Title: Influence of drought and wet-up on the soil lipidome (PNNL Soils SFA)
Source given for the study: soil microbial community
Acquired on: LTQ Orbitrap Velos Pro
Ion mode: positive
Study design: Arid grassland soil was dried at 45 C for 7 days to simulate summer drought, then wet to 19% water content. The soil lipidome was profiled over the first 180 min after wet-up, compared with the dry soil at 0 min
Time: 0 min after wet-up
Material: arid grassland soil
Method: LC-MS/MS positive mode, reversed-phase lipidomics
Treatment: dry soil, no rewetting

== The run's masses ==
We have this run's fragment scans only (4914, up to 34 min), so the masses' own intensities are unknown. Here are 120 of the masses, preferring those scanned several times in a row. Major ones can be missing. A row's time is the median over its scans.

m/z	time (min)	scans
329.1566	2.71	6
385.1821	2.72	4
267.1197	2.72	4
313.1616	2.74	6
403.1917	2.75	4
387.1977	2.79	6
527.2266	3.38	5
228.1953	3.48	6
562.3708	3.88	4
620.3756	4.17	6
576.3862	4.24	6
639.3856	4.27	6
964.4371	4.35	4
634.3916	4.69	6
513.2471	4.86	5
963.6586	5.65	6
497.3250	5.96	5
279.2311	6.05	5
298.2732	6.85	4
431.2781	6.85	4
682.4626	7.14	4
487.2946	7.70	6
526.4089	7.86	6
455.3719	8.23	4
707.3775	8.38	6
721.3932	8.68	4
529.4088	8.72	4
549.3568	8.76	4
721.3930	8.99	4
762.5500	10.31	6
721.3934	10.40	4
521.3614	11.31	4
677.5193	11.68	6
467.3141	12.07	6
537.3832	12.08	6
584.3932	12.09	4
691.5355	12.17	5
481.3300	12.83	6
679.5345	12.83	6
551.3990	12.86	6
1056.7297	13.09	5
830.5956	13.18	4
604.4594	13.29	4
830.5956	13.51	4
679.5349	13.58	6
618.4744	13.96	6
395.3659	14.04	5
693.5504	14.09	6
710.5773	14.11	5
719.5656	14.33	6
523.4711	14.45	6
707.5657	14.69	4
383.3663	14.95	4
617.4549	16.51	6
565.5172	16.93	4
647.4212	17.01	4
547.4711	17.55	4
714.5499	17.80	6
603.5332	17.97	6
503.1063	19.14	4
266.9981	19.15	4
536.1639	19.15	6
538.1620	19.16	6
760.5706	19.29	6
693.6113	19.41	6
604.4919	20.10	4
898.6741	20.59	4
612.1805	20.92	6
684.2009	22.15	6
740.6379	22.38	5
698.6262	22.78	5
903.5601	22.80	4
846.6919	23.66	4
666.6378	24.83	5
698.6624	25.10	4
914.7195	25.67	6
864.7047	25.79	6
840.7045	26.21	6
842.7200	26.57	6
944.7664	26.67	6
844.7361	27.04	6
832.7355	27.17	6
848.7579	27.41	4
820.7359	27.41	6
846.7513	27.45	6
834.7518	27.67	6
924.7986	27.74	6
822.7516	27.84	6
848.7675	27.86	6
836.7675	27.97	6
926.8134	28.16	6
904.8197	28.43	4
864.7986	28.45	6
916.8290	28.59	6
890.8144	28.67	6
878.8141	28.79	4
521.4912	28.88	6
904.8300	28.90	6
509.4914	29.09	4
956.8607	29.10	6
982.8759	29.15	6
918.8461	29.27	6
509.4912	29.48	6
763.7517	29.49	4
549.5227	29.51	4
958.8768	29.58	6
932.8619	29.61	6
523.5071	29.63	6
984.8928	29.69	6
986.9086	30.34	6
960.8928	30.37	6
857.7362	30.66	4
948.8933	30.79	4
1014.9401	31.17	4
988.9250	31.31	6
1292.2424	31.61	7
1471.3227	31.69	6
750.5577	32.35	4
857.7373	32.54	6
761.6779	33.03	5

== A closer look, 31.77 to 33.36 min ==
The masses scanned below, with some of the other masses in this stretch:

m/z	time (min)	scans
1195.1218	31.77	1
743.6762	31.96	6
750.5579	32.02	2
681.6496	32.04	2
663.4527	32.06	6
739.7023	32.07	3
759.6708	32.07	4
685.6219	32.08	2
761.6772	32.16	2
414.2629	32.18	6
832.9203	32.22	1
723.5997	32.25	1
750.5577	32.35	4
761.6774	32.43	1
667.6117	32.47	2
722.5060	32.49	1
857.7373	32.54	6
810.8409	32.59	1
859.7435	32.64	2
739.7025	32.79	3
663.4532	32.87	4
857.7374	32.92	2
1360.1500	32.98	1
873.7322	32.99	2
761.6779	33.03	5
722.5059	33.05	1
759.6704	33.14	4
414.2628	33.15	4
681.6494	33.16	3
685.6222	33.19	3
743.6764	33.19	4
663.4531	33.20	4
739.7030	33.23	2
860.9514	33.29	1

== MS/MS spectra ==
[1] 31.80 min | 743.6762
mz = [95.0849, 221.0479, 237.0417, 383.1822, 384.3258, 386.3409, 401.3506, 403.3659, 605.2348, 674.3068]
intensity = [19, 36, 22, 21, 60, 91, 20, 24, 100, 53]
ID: Tentative composition C49H88N2NaO+. This scan alone may not settle the call. Estimated probability 0.72.
Assigned peaks:
95.0849: C7H11+
384.3258: C26H42NO+
386.3409: C26H44NO+

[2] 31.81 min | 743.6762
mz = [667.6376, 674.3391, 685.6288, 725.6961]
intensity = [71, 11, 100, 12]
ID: Tentative composition C49H88N2NaO+. This scan alone may not settle the call.

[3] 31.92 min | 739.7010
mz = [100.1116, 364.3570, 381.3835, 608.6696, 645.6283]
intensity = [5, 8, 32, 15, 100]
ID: By mass alone: 100.1116 C6H14N+. Ranked ion formulas (unconfirmed): C44H91N4O4+ 0.09.

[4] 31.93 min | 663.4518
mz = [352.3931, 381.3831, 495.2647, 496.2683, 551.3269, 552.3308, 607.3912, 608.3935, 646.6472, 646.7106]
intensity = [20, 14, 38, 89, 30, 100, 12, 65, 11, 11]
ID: Ion formula C42H64O4P+; adduct and structure open.

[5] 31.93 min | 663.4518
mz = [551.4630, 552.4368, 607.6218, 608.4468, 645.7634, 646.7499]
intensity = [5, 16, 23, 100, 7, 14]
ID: Ion formula C42H64O4P+; adduct and structure open. This scan alone may not settle the call. Much of the strong signal is not assigned to this ion.

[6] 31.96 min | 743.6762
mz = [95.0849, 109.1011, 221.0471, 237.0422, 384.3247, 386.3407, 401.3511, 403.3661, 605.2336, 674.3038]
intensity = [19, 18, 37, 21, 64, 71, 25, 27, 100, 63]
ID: Tentative composition C49H88N2NaO+. This scan alone may not settle the call.

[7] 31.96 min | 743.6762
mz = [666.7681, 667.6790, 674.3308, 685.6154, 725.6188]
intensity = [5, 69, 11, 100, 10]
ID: Tentative composition C49H88N2NaO+. This scan alone may not settle the call.

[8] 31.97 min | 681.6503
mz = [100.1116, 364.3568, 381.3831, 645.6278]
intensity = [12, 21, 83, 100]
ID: [M+H]+ of C42H84N2O4; a weak lead is CCCCCCC(O)CCCCCCCCCCC(=O)NCCCCCCNC(=O)CCCCCCCCCCC(O)CCCCCC or something close to it. Estimated probability 0.58. Likely class: Fatty Acyls.
Assigned peaks:
100.1116: C6H14N+
364.3568: C24H46NO+
381.3831: C24H49N2O+
645.6278: C42H81N2O2+ loss of 2 H2O

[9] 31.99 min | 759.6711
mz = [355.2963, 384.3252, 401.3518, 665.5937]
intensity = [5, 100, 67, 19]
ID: Ranked ion formulas (unconfirmed): C44H92N2O5P+ 0.24.

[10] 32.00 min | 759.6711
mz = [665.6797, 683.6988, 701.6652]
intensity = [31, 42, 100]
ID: Ranked ion formulas (unconfirmed): C44H92N2O5P+ 0.30.

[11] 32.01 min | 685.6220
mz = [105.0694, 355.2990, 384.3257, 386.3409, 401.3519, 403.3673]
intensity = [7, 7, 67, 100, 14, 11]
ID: Tentative composition C44H81N2O3+. Estimated probability 0.67.
Assigned peaks:
105.0694: C8H9+
355.2990: C25H39O+
384.3257: C26H42NO+
386.3409: C26H44NO+
401.3519: C26H45N2O+
403.3673: C26H47N2O+
Ranked candidates for C44H80N2O3 [M+H]+:
CCCCCCCCCCCCCCCCCC(=O)NCc1cccc(CNC(=O)CCCCCCCCCCC(O)CCCCCC)c1 0.15
CCCCCCCCCCCCCCCCCC(=O)NCc1ccc(CNC(=O)CCCCCCCCCCC(O)CCCCCC)cc1 (in silico) 0.04
something else 0.81

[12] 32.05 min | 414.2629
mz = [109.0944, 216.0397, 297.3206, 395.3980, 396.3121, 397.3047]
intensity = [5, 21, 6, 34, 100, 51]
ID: Ion formula C25H36NO4+; adduct and structure open. This scan alone may not settle the call. Much of the strong signal is not assigned to this ion.

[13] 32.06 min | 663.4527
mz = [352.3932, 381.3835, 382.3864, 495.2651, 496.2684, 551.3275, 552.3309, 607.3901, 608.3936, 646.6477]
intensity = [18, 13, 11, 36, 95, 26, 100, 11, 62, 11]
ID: Ion formula C42H64O4P+; adduct and structure open.

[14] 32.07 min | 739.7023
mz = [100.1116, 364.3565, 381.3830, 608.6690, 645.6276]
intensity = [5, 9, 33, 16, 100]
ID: By mass alone: 100.1116 C6H14N+. Ranked ion formulas (unconfirmed): C49H91N2O2+ 0.47.

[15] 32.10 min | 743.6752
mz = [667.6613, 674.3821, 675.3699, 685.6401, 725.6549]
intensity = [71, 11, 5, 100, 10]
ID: Tentative composition C49H88N2NaO+. This scan alone may not settle the call.

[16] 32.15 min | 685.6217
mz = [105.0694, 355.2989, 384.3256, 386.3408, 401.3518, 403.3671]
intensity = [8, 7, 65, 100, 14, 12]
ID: Tentative composition C44H81N2O3+. Estimated probability 0.67.
Assigned peaks:
105.0694: C8H9+
355.2989: C25H39O+
384.3256: C26H42NO+
386.3408: C26H44NO+
401.3518: C26H45N2O+
403.3671: C26H47N2O+
Ranked candidates for C44H80N2O3 [M+H]+:
CCCCCCCCCCCCCCCCCC(=O)NCc1cccc(CNC(=O)CCCCCCCCCCC(O)CCCCCC)c1 0.15
CCCCCCCCCCCCCCCCCC(=O)NCc1ccc(CNC(=O)CCCCCCCCCCC(O)CCCCCC)cc1 (in silico) 0.04
something else 0.81

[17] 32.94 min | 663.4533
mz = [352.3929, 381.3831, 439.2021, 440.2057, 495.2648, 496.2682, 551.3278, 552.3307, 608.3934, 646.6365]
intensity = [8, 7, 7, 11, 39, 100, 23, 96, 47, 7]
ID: Ion formula C42H64O4P+; adduct and structure open. Much of the strong signal is not assigned to this ion.

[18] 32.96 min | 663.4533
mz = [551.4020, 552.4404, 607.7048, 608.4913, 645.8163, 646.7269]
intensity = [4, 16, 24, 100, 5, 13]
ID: Ion formula C42H64O4P+; adduct and structure open. This scan alone may not settle the call. Much of the strong signal is not assigned to this ion.

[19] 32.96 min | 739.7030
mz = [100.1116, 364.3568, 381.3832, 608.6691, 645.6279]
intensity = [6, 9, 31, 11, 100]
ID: Ranked ion formulas (unconfirmed): C49H91N2O2+ 0.61. Under C49H91N2O2+: assigned product ions: 645.6279 C42H81N2O2+, 608.6691 C41H86NO+, 381.3832 C24H49N2O+, 364.3568 C24H46NO+, 100.1116 C6H14N+.

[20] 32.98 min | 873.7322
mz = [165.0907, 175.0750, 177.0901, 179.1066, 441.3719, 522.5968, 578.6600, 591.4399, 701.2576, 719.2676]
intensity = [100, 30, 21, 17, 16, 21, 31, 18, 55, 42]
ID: No confident match or formula.

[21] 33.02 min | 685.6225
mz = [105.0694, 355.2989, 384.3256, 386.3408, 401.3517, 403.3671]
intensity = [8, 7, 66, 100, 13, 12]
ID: Tentative composition C44H81N2O3+. Estimated probability 0.67.
Assigned peaks:
105.0694: C8H9+
355.2989: C25H39O+
384.3256: C26H42NO+
386.3408: C26H44NO+
401.3517: C26H45N2O+
403.3671: C26H47N2O+
Ranked candidates for C44H80N2O3 [M+H]+:
CCCCCCCCCCCCCCCCCC(=O)NCc1cccc(CNC(=O)CCCCCCCCCCC(O)CCCCCC)c1 0.15
CCCCCCCCCCCCCCCCCC(=O)NCc1ccc(CNC(=O)CCCCCCCCCCC(O)CCCCCC)cc1 (in silico) 0.04
something else 0.81

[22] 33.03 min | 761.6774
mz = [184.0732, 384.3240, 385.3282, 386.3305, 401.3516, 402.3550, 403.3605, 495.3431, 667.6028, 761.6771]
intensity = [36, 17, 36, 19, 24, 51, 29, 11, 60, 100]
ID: No confident match or formula.

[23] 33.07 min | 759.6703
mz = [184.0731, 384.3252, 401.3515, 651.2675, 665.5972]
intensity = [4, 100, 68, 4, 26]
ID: Ranked ion formulas (unconfirmed): C44H92N2O5P+ 0.13.

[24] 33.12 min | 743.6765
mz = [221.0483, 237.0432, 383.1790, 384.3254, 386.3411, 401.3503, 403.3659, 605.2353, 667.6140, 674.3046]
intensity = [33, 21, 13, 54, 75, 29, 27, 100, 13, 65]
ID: Tentative composition C49H88N2NaO+. This scan alone may not settle the call.

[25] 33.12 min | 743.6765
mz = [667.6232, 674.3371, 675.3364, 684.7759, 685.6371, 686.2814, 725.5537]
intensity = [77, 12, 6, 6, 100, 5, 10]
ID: Ion formula C49H88N2NaO+; adduct and structure open. This scan alone may not settle the call.

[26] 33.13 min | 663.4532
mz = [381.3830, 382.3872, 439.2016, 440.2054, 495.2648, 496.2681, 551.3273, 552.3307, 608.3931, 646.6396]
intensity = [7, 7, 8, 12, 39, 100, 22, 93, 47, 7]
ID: Ion formula C42H64O4P+; adduct and structure open. Much of the strong signal is not assigned to this ion.

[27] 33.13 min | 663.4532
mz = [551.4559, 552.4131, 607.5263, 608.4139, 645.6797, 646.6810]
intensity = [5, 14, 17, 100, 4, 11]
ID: Likely Tris(2,4-di-tert-butylphenyl)phosphate, CC(C)(C)c1ccc(OP(=O)(Oc2ccc(C(C)(C)C)cc2C(C)(C)C)Oc2ccc(C(C)(C)C)cc2C(C)(C)C)c(C(C)(C)C)c1 (C42H63O4P, [M+H]+). Estimated probability 0.77. Likely class: Organic phosphoric acids and derivatives. This scan alone may not settle the call.
Ranked candidates for C42H63O4P [M+H]+:
Tris(2,4-di-tert-butylphenyl)phosphate, CC(C)(C)c1ccc(OP(=O)(Oc2ccc(C(C)(C)C)cc2C(C)(C)C)Oc2ccc(C(C)(C)C)cc2C(C)(C)C)c(C(C)(C)C)c1 0.77
something else 0.23

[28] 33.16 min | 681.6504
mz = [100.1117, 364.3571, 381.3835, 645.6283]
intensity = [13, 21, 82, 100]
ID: [M+H]+ of C42H84N2O4; a weak lead is CCCCCCC(O)CCCCCCCCCCC(=O)NCCCCCCNC(=O)CCCCCCCCCCC(O)CCCCCC or something close to it. Estimated probability 0.58. Likely class: Fatty Acyls.
Assigned peaks:
100.1117: C6H14N+
364.3571: C24H46NO+
381.3835: C24H49N2O+
645.6283: C42H81N2O2+ loss of 2 H2O

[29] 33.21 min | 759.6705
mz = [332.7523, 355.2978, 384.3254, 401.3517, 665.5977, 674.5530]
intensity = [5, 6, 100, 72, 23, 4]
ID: Ranked ion formulas (unconfirmed): C44H92N2O5P+ 0.15; C51H87N2O2+ 0.12.

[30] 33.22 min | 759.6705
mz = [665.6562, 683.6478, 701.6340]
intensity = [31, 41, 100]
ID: Ranked ion formulas (unconfirmed): C51H87N2O2+ 0.35.

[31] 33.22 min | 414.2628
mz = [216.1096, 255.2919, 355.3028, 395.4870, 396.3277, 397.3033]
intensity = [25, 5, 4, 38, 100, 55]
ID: Ion formula C25H36NO4+; adduct and structure open. This scan alone may not settle the call. Much of the strong signal is not assigned to this ion.

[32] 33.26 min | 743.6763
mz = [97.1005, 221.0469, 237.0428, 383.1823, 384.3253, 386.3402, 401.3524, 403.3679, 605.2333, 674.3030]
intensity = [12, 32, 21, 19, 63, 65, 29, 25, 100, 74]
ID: Ion formula C49H88N2NaO+; adduct and structure open. This scan alone may not settle the call.

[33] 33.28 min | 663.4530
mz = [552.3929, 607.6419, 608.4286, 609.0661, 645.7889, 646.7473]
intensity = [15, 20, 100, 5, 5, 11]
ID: Ion formula C42H64O4P+; adduct and structure open. This scan alone may not settle the call. Much of the strong signal is not assigned to this ion.

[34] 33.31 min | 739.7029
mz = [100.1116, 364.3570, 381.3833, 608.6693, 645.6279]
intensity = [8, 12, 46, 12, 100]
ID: Ranked ion formulas (unconfirmed): C49H91N2O2+ 0.63. Under C49H91N2O2+: fragments: 645.6279 C42H81N2O2+, 608.6693 C41H86NO+, 381.3833 C24H49N2O+, 364.3570 C24H46NO+, 100.1116 C6H14N+.

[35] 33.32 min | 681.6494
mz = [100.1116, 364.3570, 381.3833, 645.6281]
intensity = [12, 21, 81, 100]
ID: [M+H]+ of C42H84N2O4; a weak lead is CCCCCCC(O)CCCCCCCCCCC(=O)NCCCCCCNC(=O)CCCCCCCCCCC(O)CCCCCC or something close to it. Estimated probability 0.58. Likely class: Fatty Acyls.
Assigned peaks:
100.1116: C6H14N+
364.3570: C24H46NO+
381.3833: C24H49N2O+
645.6281: C42H81N2O2+ loss of 2 H2O

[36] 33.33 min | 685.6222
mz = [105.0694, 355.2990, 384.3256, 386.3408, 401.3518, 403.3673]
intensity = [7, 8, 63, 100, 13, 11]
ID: Tentative composition C44H81N2O3+. Estimated probability 0.67.
Assigned peaks:
105.0694: C8H9+
355.2990: C25H39O+
384.3256: C26H42NO+
386.3408: C26H44NO+
401.3518: C26H45N2O+
403.3673: C26H47N2O+
Ranked candidates for C44H80N2O3 [M+H]+:
CCCCCCCCCCCCCCCCCC(=O)NCc1cccc(CNC(=O)CCCCCCCCCCC(O)CCCCCC)c1 0.15
CCCCCCCCCCCCCCCCCC(=O)NCc1ccc(CNC(=O)CCCCCCCCCCC(O)CCCCCC)cc1 (in silico) 0.04
something else 0.81

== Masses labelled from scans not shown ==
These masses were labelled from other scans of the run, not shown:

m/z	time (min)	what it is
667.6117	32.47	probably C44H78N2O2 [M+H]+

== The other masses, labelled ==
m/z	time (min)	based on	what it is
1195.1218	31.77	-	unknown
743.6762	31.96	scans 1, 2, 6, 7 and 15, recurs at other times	tentatively C49H88N2NaO+ (perhaps background, or a peak's tail)
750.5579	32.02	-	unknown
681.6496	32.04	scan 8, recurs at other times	tentatively CCCCCCC(O)CCCCCCCCCCC(=O)NCCCCCCNC(=O)CCCCCCCCCCC(O)CCCCCC or an isomer, C42H84N2O4 [M+H]+, usually a lab contaminant (perhaps background, or a peak's tail)
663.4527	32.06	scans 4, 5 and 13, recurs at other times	probably C42H64O4P+ (perhaps background, or a peak's tail)
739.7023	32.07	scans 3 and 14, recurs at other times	unknown (perhaps background, or a peak's tail)
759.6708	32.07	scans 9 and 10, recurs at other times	unknown (perhaps background, or a peak's tail)
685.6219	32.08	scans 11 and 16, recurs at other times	tentatively C44H81N2O3+ (perhaps background, or a peak's tail)
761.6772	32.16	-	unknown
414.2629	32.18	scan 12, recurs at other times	probably C25H36NO4+ (the spectrum may be mixed) (perhaps background, or a peak's tail)
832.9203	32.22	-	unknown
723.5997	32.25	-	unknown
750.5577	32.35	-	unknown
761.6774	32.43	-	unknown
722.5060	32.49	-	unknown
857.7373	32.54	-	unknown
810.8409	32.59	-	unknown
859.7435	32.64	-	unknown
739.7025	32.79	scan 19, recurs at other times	unknown (perhaps background, or a peak's tail)
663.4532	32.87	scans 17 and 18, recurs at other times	probably C42H64O4P+ (the spectrum may be mixed) (perhaps background, or a peak's tail)
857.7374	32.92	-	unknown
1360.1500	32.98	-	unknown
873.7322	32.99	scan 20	unknown
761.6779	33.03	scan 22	unknown
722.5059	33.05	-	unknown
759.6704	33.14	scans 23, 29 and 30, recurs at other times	unknown (perhaps background, or a peak's tail)
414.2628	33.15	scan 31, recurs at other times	probably C25H36NO4+ (the spectrum may be mixed) (perhaps background, or a peak's tail)
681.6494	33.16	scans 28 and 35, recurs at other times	tentatively CCCCCCC(O)CCCCCCCCCCC(=O)NCCCCCCNC(=O)CCCCCCCCCCC(O)CCCCCC or an isomer, C42H84N2O4 [M+H]+, usually a lab contaminant (perhaps background, or a peak's tail)
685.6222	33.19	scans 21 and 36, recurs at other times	tentatively C44H81N2O3+ (perhaps background, or a peak's tail)
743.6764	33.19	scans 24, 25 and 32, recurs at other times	tentatively C49H88N2NaO+ (perhaps background, or a peak's tail)
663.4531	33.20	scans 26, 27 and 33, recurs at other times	likely Tris(2,4-di-tert-butylphenyl)phosphate, C42H63O4P [M+H]+, usually a lab contaminant (perhaps background, or a peak's tail)
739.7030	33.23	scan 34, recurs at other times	unknown (perhaps background, or a peak's tail)
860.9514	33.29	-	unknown